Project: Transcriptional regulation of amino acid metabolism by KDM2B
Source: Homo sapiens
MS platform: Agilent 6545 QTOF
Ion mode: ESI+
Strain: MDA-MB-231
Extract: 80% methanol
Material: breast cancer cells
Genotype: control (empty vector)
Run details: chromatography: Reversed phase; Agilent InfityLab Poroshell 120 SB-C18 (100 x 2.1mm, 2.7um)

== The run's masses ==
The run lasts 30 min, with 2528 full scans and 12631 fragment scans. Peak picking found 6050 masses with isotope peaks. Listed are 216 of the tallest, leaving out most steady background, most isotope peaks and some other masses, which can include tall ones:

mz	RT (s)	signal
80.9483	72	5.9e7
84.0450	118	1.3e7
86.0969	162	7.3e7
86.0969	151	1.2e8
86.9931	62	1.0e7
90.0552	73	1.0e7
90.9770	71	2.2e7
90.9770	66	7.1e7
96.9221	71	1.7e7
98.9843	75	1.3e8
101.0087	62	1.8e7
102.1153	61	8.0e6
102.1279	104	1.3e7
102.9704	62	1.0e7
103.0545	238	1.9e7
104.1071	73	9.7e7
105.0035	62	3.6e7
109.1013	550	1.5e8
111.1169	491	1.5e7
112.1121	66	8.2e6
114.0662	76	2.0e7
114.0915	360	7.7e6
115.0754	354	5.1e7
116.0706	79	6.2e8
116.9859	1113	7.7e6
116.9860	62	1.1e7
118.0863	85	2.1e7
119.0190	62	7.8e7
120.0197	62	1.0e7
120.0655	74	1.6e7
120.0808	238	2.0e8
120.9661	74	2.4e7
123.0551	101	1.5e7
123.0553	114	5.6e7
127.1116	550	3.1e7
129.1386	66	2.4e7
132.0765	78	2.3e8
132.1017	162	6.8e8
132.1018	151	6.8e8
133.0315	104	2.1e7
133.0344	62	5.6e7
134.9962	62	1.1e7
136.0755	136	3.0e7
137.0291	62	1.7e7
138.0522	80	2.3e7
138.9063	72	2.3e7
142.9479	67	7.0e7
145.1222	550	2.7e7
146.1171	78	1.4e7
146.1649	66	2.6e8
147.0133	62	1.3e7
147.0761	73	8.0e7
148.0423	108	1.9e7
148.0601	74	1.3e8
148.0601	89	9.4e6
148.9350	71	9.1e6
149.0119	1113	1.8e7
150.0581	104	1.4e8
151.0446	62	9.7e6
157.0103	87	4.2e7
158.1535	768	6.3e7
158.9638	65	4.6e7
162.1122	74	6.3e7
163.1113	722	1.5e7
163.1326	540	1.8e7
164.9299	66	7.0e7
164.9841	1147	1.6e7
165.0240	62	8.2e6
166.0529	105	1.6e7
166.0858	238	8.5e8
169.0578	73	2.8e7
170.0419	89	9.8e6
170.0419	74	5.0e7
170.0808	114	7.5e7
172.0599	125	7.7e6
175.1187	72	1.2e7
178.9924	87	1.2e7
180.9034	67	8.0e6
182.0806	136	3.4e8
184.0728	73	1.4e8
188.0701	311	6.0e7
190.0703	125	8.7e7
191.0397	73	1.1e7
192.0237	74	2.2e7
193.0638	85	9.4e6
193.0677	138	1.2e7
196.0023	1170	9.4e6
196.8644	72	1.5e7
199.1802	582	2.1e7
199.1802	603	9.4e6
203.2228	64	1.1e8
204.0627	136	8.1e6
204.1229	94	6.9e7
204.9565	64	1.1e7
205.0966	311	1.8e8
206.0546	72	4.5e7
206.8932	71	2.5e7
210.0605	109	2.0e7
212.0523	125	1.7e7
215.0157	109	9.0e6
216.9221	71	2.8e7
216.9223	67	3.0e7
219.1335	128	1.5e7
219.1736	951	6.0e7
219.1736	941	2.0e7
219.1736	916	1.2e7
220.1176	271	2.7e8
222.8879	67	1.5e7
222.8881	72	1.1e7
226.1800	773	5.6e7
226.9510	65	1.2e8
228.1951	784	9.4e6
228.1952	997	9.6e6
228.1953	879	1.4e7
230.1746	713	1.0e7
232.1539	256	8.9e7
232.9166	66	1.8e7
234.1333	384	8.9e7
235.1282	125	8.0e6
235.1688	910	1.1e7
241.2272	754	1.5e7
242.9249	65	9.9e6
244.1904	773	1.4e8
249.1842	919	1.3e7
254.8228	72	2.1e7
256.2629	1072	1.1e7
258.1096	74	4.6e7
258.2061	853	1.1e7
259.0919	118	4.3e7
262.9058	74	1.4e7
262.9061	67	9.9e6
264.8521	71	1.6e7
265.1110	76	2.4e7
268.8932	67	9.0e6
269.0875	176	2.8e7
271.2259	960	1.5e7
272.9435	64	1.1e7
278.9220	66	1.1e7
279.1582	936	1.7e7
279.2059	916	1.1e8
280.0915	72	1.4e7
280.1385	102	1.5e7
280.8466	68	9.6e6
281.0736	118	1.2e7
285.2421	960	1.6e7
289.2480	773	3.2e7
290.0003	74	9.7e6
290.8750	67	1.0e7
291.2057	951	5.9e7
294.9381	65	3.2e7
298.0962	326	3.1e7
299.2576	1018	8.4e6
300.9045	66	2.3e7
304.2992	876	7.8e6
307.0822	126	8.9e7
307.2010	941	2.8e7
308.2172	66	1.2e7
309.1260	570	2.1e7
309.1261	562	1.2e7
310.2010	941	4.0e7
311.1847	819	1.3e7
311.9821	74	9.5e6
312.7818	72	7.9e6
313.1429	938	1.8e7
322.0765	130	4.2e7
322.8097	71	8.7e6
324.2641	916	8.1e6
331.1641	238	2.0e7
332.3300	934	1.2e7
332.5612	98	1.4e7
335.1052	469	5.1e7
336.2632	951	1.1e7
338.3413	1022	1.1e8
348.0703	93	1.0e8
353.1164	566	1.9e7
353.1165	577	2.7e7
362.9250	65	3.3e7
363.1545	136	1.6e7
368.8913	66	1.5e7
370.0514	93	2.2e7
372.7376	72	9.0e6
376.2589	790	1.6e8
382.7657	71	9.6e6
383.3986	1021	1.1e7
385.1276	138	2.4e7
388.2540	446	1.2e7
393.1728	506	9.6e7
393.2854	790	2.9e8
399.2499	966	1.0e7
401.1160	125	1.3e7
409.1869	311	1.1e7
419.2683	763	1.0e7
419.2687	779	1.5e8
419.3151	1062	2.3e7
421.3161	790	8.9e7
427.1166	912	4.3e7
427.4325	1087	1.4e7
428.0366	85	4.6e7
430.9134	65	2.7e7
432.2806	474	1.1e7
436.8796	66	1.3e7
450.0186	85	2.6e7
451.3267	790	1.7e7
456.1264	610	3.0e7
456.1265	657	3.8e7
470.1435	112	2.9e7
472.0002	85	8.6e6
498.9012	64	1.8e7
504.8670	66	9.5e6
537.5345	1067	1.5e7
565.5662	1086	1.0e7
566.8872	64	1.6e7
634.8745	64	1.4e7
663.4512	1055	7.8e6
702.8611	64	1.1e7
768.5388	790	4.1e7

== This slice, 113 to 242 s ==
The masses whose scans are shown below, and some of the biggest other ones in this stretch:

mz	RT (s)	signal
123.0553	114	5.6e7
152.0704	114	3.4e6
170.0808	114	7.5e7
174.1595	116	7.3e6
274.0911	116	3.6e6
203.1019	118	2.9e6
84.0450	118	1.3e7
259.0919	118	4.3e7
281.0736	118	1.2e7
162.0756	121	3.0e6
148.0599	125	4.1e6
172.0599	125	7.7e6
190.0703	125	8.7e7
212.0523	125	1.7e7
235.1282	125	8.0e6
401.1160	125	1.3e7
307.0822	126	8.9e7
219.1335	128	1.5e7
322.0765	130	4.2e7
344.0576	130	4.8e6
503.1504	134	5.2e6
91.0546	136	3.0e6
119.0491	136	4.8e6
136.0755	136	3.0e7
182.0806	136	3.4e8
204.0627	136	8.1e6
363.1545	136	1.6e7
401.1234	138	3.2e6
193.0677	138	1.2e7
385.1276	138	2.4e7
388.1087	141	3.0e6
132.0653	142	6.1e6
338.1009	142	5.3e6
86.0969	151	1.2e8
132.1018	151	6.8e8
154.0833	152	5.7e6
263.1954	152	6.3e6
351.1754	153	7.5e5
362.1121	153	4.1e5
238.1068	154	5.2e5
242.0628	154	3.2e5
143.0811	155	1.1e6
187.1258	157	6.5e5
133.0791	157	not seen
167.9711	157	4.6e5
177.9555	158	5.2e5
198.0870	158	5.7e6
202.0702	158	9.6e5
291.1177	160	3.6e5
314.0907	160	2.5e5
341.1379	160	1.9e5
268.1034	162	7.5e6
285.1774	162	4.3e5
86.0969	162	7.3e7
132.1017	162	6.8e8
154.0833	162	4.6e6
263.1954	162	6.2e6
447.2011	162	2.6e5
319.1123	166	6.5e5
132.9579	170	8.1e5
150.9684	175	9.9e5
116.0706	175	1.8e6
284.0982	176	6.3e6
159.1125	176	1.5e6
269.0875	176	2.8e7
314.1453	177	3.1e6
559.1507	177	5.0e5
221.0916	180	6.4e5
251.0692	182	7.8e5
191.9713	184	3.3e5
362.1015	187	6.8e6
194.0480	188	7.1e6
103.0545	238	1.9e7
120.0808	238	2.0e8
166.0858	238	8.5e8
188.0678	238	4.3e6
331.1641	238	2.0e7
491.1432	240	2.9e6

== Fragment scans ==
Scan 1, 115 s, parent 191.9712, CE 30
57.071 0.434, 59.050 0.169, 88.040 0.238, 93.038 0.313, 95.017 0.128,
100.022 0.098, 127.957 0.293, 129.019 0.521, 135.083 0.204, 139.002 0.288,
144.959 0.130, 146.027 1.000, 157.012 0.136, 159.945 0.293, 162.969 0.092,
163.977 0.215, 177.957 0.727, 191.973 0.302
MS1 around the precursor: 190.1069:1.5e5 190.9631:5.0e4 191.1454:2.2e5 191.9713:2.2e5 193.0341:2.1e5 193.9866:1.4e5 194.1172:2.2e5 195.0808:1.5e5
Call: Likely iron adduct ion: FeC4H8O5+.

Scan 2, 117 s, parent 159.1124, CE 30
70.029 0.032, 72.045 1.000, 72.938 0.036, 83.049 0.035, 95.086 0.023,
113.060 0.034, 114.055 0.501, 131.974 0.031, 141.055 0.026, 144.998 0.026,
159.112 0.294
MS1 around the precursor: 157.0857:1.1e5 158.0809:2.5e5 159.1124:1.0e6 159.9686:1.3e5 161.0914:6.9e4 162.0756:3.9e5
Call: Tentatively N,N-dimethylmorpholine-4-carboxamide, CN(C)C(=O)N1CCOCC1 or a related isomer (C7H14N2O2, [M+H]+).
Ranked candidates for C7H14N2O2 [M+H]+:
40% N,N-dimethylmorpholine-4-carboxamide, CN(C)C(=O)N1CCOCC1
60% none of these
Peaks:
159.112 C7H15N2O2+ precursor
114.055 C5H8NO2+ (loss of C2H7N)
72.045 C3H6NO+ (loss of C4H9NO)

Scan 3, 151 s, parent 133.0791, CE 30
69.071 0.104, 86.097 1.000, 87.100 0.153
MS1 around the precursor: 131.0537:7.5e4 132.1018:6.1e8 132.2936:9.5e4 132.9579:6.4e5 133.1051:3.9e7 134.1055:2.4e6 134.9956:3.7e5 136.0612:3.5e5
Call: Best ion formula, uncertain: C5H13N2S+.
Peaks:
86.097 C5H12N+ (loss of HNS)
69.071 C5H9+ (loss of H4N2S)

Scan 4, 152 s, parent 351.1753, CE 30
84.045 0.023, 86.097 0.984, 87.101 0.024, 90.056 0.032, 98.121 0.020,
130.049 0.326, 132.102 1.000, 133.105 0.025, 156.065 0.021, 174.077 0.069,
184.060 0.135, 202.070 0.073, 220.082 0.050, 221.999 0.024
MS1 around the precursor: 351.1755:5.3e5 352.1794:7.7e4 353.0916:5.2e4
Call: Best ion formula, uncertain: C14H27N2O8+. Another ion of the same compound would help confirm this.
Peaks:
220.082 C8H14NO6+
174.077 C7H12NO4+
132.102 C6H14NO2+
130.049 C5H8NO3+
86.097 C5H12N+

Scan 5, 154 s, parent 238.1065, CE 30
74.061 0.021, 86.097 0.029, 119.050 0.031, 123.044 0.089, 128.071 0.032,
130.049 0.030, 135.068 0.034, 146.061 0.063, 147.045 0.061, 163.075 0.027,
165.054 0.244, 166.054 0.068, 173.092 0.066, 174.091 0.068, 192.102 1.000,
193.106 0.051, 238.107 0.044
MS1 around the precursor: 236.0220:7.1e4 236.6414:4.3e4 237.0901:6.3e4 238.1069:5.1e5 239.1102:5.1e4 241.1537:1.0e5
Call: Likely 3-(4-hydroxyphenyl)-2-(2-oxopropylamino)propanoic acid, CC(=O)CNC(Cc1ccc(O)cc1)C(=O)O (C12H15NO4, [M+H]+). Likely class: Carboxylic acids and derivatives.
Ranked candidates for C12H15NO4 [M+H]+:
74% 3-(4-hydroxyphenyl)-2-(2-oxopropylamino)propanoic acid, CC(=O)CNC(Cc1ccc(O)cc1)C(=O)O
26% none of these
Peaks:
238.107 C12H16NO4+ precursor
192.102 C11H14NO2+ (loss of CH2O2)
174.091 C11H12NO+ (loss of CH2O2 + H2O)
165.054 C9H9O3+ (piece *C(Cc1ccc(O)cc1)C(=O)O)
147.045 C9H7O2+ (loss of C3H9NO2)
146.061 C9H8NO+ (loss of C3H8O3)
123.044 C7H7O2+

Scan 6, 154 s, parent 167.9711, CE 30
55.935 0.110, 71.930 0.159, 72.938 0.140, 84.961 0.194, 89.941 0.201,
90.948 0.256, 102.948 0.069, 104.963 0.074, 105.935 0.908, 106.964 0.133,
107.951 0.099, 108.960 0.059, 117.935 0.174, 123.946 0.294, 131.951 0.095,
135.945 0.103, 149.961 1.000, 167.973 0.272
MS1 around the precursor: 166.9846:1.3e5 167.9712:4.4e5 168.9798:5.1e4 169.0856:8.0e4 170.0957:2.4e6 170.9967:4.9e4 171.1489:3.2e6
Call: Likely inorganic or metal-containing ion.

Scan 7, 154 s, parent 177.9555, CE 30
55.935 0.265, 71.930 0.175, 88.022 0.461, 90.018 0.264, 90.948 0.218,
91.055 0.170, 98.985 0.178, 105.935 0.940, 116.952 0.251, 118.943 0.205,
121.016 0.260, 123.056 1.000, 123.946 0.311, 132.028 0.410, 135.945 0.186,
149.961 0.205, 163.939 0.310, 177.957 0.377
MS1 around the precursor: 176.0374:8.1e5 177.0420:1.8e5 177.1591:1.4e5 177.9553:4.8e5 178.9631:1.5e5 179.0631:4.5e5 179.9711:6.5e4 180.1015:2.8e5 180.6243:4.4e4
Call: Likely inorganic or metal-containing ion.

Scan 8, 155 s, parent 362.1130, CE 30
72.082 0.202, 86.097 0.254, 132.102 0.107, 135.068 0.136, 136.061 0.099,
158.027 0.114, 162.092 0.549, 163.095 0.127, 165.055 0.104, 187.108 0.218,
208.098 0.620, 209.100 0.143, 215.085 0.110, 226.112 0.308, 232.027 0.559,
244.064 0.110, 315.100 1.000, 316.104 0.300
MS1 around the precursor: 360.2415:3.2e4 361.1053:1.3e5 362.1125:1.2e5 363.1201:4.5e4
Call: Fragments with one fitting formula: 86.097 C5H12N+. Often a marker: 86.097 (leucine or isoleucine immonium); isomers are possible. Formula candidates: C20H16N3O4+ 0.74. The first would be C20H15N3O4 as [M+H]+.

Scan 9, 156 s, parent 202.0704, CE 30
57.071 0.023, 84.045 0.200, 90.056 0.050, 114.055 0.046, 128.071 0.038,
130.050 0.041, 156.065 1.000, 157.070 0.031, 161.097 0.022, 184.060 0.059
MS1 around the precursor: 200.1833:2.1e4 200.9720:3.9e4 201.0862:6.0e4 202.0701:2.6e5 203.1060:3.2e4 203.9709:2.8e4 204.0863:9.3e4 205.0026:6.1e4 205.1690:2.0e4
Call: Composition C8H12NO5+; not identified further. This scan alone may not settle the call.

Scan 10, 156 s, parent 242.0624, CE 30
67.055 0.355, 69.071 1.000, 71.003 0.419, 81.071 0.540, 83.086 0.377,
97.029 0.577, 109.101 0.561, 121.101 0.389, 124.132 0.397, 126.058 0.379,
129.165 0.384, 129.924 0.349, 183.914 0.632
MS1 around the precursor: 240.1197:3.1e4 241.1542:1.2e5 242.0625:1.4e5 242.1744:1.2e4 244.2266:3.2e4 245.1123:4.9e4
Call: C8H13NNaO6+; most likely C8H13NO6 as [M+Na]+. No structure assigned. Likely class: Carboxylic acids and derivatives. This scan alone may not settle the call.
Peaks:
97.029 C5H5O2+
83.086 C6H11+
81.071 C6H9+
69.071 C5H9+
67.055 C5H7+

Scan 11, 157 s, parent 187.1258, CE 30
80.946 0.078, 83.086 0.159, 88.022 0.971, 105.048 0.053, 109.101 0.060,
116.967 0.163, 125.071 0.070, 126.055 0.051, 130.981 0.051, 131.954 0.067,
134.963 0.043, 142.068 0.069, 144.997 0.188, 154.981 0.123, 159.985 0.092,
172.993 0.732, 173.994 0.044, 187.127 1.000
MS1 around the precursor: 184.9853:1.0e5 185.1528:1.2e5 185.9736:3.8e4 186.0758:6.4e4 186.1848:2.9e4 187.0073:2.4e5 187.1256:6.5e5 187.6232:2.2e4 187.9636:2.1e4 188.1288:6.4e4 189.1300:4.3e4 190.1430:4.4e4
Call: C9H19N2S+; most likely C9H18N2S as [M+H]+. No structure assigned.

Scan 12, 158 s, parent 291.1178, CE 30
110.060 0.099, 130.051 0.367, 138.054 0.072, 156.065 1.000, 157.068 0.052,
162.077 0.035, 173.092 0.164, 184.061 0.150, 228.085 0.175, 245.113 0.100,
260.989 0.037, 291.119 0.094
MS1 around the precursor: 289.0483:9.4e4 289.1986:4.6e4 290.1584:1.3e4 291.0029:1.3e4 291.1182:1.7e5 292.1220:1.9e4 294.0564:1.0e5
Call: C11H19N2O7+; most likely C11H18N2O7 as [M+H]+. No structure assigned.

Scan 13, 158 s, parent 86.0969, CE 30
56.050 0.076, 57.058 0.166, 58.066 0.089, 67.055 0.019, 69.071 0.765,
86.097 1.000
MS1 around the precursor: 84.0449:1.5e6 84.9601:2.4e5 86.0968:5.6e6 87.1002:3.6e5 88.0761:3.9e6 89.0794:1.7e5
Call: Mass differences fit NH3 to 69.071, C2H4 to 58.066. Fragments with one fitting formula: 56.050 C3H6N+.

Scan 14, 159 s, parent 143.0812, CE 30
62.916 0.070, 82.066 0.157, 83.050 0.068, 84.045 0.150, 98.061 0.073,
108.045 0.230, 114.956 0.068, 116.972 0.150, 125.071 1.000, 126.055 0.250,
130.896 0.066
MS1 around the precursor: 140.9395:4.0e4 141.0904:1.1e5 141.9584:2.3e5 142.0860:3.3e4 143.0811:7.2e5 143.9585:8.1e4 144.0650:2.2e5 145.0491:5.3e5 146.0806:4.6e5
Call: C6H11N2O2+; most likely C6H10N2O2 as [M+H]+. No structure assigned.
Peaks:
126.055 C6H8NO2+ (loss of NH3)
125.071 C6H9N2O+ (loss of H2O)
108.045 C6H6NO+ (loss of H2O + NH3)
98.061 C5H8NO+ (loss of CH3NO)
84.045 C4H6NO+ (loss of C2H5NO)
83.050 C5H7O+ (loss of CH4N2O)
82.066 C5H8N+ (loss of CH3NO2)

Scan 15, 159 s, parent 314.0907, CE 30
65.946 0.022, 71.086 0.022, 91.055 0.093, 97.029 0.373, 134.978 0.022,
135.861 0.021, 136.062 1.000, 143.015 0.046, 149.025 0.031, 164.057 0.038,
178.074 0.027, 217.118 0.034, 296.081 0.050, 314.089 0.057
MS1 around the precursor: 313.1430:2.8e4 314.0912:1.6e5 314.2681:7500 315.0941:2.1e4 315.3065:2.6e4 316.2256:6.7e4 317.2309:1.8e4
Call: C11H16N5O4S+; most likely C11H15N5O4S as [M+H]+. No structure assigned. Likely class: 5'-deoxyribonucleosides.
Peaks:
314.089 C11H16N5O4S+ precursor
296.081 C11H14N5O3S+ (loss of H2O)
136.062 C5H6N5+
97.029 C5H5O2+
91.055 C7H7+

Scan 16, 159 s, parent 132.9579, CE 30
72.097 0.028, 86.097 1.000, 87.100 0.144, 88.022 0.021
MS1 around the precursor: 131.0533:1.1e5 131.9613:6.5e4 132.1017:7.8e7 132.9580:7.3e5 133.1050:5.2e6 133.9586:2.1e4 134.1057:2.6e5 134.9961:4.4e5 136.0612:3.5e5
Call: Likely inorganic or metal-containing ion. This scan alone may not settle the call. The spectrum may be mixed.

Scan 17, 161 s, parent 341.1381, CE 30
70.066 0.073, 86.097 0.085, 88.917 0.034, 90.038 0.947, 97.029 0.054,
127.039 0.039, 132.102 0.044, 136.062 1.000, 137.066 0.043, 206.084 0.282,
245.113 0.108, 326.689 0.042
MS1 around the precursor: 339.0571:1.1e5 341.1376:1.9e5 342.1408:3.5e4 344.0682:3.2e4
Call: [M+H]+ of C13H20N6O3S; best candidate, uncertain: S-Adenosyl-3-thiopropylamine, NCCCSCC1OC(n2cnc3c(N)ncnc32)C(O)C1O. Likely class: 5'-deoxyribonucleosides.
Ranked candidates for C13H20N6O3S [M+H]+:
62% S-Adenosyl-3-thiopropylamine, NCCCSCC1OC(n2cnc3c(N)ncnc32)C(O)C1O
38% none of these
Peaks:
206.084 C8H16NO3S+
136.062 C5H6N5+
132.102 C6H14NO2+
97.029 C5H5O2+
90.038 C3H8NS+
86.097 C5H12N+
70.066 C4H8N+

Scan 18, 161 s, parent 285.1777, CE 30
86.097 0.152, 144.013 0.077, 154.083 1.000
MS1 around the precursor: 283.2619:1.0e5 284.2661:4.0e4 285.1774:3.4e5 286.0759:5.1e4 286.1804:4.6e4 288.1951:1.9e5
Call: Best ion formula, uncertain: C12H26N2NaO4+. This scan alone may not settle the call.

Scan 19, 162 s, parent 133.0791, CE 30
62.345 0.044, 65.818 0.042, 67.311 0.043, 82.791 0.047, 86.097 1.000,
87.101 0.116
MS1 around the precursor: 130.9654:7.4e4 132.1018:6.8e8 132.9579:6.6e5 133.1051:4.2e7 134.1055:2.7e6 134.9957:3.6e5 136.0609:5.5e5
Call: Best ion formula, uncertain: C5H13N2S+.
Peaks:
86.097 C5H12N+ (loss of HNS)

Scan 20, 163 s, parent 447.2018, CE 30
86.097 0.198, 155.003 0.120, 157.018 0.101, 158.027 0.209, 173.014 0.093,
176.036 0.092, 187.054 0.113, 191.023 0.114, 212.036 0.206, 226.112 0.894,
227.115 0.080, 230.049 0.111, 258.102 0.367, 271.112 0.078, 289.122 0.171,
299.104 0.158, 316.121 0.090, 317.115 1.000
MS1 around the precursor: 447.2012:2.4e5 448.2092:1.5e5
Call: Likely iron adduct ion: FeC18H37N3O6+.

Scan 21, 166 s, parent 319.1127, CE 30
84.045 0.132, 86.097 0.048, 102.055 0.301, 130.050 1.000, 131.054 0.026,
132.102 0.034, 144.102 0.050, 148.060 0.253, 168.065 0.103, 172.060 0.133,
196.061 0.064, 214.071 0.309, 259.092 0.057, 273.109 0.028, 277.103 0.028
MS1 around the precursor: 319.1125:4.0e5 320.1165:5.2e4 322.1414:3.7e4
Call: C12H19N2O8+; most likely C12H18N2O8 as [M+H]+. No structure assigned. Likely class: Carboxylic acids and derivatives.
Ranked candidates for C12H18N2O8 [M+H]+:
19% CC(=O)NC(CCC(=O)NC(CCC(=O)O)C(=O)O)C(=O)O (in silico)
4% CC(=O)NC(CCC(=O)O)C(=O)NC(CCC(=O)O)C(=O)O
77% none of these
Peaks:
214.071 C9H12NO5+
196.061 C9H10NO4+
168.065 C8H10NO3+
144.102 C7H14NO2+
130.050 C5H8NO3+
102.055 C4H8NO2+
86.097 C5H12N+
84.045 C4H6NO+

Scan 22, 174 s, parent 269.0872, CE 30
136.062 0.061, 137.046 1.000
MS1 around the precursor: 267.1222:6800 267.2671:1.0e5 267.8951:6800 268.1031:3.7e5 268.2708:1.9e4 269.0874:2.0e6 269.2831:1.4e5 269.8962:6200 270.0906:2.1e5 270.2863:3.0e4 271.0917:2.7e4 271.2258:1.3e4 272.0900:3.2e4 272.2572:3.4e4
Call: C10H12N4O5, seen as [M+H]+; assigned to Inosine, O=c1nc[nH]c2c1ncn2C1OC(CO)C(O)C1O. Likely class: Purine nucleosides.
Ranked candidates for C10H12N4O5 [M+H]+:
91% Inosine, O=c1nc[nH]c2c1ncn2C1OC(CO)C(O)C1O
9% none of these
Peaks:
137.046 C5H5N4O+ (piece *n1cnc2c(=O)nc[nH]c21)

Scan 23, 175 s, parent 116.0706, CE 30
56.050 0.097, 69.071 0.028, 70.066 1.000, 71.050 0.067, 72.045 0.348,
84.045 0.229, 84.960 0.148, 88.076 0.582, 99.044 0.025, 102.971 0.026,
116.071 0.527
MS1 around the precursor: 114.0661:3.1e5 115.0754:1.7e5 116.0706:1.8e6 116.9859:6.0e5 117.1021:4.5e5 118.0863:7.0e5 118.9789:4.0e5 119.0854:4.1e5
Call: C5H10NO2+; most likely C5H9NO2 as [M+H]+. No structure assigned.
Peaks:
116.071 C5H10NO2+ precursor
88.076 C4H10NO+ (loss of CO)
84.045 C4H6NO+ (loss of CH4O)
72.045 C3H6NO+ (loss of C2H4O)
71.050 C4H7O+ (loss of CH3NO)
70.066 C4H8N+ (loss of CH2O2)
56.050 C3H6N+ (loss of C2H4O2)

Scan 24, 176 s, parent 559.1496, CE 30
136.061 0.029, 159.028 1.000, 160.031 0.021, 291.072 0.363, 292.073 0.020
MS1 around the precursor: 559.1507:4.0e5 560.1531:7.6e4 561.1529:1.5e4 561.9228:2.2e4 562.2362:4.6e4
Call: Appears at about the same time as scan 22, and together they fit one molecule, C10H12N4O5, as [M+H]+ there and [2M+Na]+ here. That would make the ion C20H24N8NaO10+.
Peaks:
159.028 C5H4N4NaO+

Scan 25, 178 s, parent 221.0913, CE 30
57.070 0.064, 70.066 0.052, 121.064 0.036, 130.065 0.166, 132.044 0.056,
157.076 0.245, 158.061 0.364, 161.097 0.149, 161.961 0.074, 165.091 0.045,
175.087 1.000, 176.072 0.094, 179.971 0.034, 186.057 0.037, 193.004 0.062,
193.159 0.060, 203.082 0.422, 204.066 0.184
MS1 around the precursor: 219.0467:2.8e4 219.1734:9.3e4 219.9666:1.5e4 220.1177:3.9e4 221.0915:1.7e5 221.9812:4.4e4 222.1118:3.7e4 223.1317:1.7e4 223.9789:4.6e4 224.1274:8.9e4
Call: C11H13N2O3+; most likely C11H12N2O3 as [M+H]+. No structure assigned.
Ranked candidates for C11H12N2O3 [M+H]+:
45% Oxindolylalanine, NC(CC1C(=O)Nc2ccccc21)C(=O)O
4% O=C(O)C1CC2c3ccccc3NOC2N1
4% 2-(3-amino-2-oxo-3,4-dihydro-1H-quinolin-4-yl)acetic acid, NC1C(=O)Nc2ccccc2C1CC(=O)O
3% O=C(O)C1CC2(O)c3ccccc3NC2N1
44% none of these
Peaks:
204.066 C11H10NO3+ (loss of NH3)
203.082 C11H11N2O2+ (loss of H2O)
176.072 C10H10NO2+ (loss of CH3NO)
175.087 C10H11N2O+ (loss of CH2O2)
165.091 C10H13O2+ (loss of CN2O)
158.061 C10H8NO+ (loss of CH5NO2)
157.076 C10H9N2+ (loss of CH2O2 + H2O)
132.044 C8H6NO+ (loss of C3H7NO2)
130.065 C9H8N+ (loss of C2H5NO3)
70.066 C4H8N+
57.070 C4H9+

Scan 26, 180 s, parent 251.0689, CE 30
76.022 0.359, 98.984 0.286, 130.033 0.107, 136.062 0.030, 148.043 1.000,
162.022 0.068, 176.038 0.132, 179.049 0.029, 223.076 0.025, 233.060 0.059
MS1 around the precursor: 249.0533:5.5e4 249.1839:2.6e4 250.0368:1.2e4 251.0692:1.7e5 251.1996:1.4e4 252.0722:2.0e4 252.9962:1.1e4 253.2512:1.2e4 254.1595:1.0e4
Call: C8H15N2O5S+; most likely C8H14N2O5S as [M+H]+. No structure assigned. Likely class: Carboxylic acids and derivatives.
Ranked candidates for C8H14N2O5S [M+H]+:
21% CC(O)C(=O)NC(CS)C(=O)NCC(=O)O (in silico)
79% none of these
Peaks:
233.060 C8H13N2O4S+ (loss of H2O)
176.038 C6H10NO3S+ (loss of C2H5NO2)
162.022 C5H8NO3S+ (loss of C3H7NO2)
148.043 C5H10NO2S+
130.033 C5H8NOS+
76.022 C2H6NS+

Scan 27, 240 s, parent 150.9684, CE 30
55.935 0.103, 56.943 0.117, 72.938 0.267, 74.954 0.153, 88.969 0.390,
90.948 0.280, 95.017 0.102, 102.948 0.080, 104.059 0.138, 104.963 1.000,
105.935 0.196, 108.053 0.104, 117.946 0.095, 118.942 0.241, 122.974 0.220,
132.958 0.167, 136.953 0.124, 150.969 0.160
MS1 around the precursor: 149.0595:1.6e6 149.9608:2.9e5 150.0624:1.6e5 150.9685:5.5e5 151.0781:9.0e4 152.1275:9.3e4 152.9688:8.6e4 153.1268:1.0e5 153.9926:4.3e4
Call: Likely inorganic or metal-containing ion.

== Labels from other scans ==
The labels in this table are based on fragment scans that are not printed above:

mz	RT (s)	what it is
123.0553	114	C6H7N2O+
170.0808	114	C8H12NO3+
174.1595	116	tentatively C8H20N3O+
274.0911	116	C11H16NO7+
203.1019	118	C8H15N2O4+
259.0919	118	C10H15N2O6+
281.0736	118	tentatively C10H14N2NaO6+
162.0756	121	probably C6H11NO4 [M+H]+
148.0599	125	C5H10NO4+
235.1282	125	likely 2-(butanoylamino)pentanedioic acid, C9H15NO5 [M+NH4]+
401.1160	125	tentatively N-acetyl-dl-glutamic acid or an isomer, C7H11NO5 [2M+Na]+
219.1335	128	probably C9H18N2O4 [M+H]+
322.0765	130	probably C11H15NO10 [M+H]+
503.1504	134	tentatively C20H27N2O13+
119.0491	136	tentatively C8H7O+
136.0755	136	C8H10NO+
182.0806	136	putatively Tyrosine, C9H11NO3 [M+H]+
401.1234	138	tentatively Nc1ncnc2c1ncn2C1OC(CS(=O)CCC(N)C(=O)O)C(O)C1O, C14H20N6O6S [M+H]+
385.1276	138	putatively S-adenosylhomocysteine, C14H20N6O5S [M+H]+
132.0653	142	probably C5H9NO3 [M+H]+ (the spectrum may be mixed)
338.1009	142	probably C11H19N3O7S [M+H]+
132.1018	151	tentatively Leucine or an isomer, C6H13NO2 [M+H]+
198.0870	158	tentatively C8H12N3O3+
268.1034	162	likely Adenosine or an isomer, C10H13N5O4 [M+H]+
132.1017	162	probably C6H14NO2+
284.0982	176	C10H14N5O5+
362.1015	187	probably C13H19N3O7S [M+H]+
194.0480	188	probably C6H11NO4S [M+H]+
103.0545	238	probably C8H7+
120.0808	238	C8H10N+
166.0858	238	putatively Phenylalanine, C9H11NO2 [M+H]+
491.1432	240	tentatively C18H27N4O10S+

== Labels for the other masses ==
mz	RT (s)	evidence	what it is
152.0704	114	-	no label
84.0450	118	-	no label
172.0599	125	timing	probably [M+H-H2O]+ of the molecule that gives 401.1160 (tentatively N-acetyl-dl-glutamic acid or an isomer)
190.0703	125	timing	probably [M+H]+ of the molecule that gives 401.1160 (tentatively N-acetyl-dl-glutamic acid or an isomer)
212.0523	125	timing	probably [M+Na]+ of the molecule that gives 401.1160 (tentatively N-acetyl-dl-glutamic acid or an isomer)
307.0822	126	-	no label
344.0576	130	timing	probably [M+Na]+ of the molecule that gives 322.0765 (C11H15NO10)
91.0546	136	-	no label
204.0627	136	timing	probably [M+Na]+ of the molecule that gives 182.0806 (putatively Tyrosine)
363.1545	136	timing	probably [2M+H]+ of the molecule that gives 182.0806 (putatively Tyrosine)
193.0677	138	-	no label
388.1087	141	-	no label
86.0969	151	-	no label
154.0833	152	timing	probably [M+Na]+ of the molecule that gives 132.1018 (tentatively Leucine or an isomer)
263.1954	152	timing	probably [2M+H]+ of the molecule that gives 132.1018 (tentatively Leucine or an isomer)
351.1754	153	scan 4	tentatively C14H27N2O8+
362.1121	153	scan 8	no label
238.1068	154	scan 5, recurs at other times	likely 3-(4-hydroxyphenyl)-2-(2-oxopropylamino)propanoic acid, C12H15NO4 [M+H]+ (perhaps background, or a peak's tail)
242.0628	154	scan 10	probably C8H13NO6 [M+Na]+
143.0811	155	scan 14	probably C6H10N2O2 [M+H]+
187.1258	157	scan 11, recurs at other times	probably C9H18N2S [M+H]+ (perhaps background, or a peak's tail)
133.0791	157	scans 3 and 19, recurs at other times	tentatively C5H13N2S+ (not in the survey scan, so doubtful) (perhaps background, or a peak's tail)
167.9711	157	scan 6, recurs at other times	probably an inorganic or metal-containing ion (perhaps background, or a peak's tail)
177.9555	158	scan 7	probably an inorganic or metal-containing ion
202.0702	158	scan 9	probably C8H12NO5+
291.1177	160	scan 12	probably C11H18N2O7 [M+H]+
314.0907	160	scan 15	probably C11H15N5O4S [M+H]+
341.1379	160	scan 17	tentatively S-Adenosyl-3-thiopropylamine, C13H20N6O3S [M+H]+
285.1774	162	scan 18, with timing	probably [2M+Na]+ of the molecule that gives 132.1017 (C6H13NO2)
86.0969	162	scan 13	no label
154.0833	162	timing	probably [M+Na]+ of the molecule that gives 132.1017 (C6H13NO2)
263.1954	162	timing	probably [2M+H]+ of the molecule that gives 132.1017 (C6H13NO2)
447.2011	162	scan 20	probably an iron adduct ion
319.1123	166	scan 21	probably C12H18N2O8 [M+H]+
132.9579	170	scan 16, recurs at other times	probably an inorganic or metal-containing ion (perhaps background, or a peak's tail)
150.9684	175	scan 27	probably an inorganic or metal-containing ion
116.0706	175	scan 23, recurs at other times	probably C5H9NO2 [M+H]+ (perhaps background, or a peak's tail)
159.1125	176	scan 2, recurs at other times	tentatively N,N-dimethylmorpholine-4-carboxamide or an isomer, C7H14N2O2 [M+H]+ (perhaps background, or a peak's tail)
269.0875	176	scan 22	Inosine, C10H12N4O5 [M+H]+
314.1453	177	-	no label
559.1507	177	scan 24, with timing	probably [2M+Na]+ of the molecule that gives 269.0875 (Inosine)
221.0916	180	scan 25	probably C11H12N2O3 [M+H]+
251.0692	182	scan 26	probably C8H14N2O5S [M+H]+
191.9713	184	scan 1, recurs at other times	probably an iron adduct ion (perhaps background, or a peak's tail)
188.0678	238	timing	probably [M+Na]+ of the molecule that gives 166.0858 (putatively Phenylalanine)
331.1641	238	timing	probably [2M+H]+ of the molecule that gives 166.0858 (putatively Phenylalanine)

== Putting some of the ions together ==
- At 125 s, 4 masses probably come from one molecule, tentatively N-acetyl-dl-glutamic acid or an isomer (C7H11NO5): 401.1160 [2M+Na]+, 190.0703 [M+H]+, 212.0523 [M+Na]+ and 172.0599 [M+H-H2O]+.
- At 130 s, 2 masses probably come from one molecule, C11H15NO10: 322.0765 [M+H]+ and 344.0576 [M+Na]+.
- At 136 s, 3 masses probably come from one molecule, putatively Tyrosine (C9H11NO3): 182.0806 [M+H]+, 204.0627 [M+Na]+ and 363.1545 [2M+H]+.
- At 151 s, 3 masses probably come from one molecule, tentatively Leucine or an isomer (C6H13NO2): 132.1018 [M+H]+, 154.0833 [M+Na]+ and 263.1954 [2M+H]+.
- At 162 s, 4 masses probably come from one molecule, C6H13NO2: 132.1017 [M+H]+, 154.0833 [M+Na]+, 263.1954 [2M+H]+ and 285.1774 [2M+Na]+.
- At 176 s, 2 masses probably come from one molecule, Inosine (C10H12N4O5): 269.0875 [M+H]+ and 559.1507 [2M+Na]+.
- At 238 s, 3 masses probably come from one molecule, putatively Phenylalanine (C9H11NO2): 166.0858 [M+H]+, 188.0678 [M+Na]+ and 331.1641 [2M+H]+.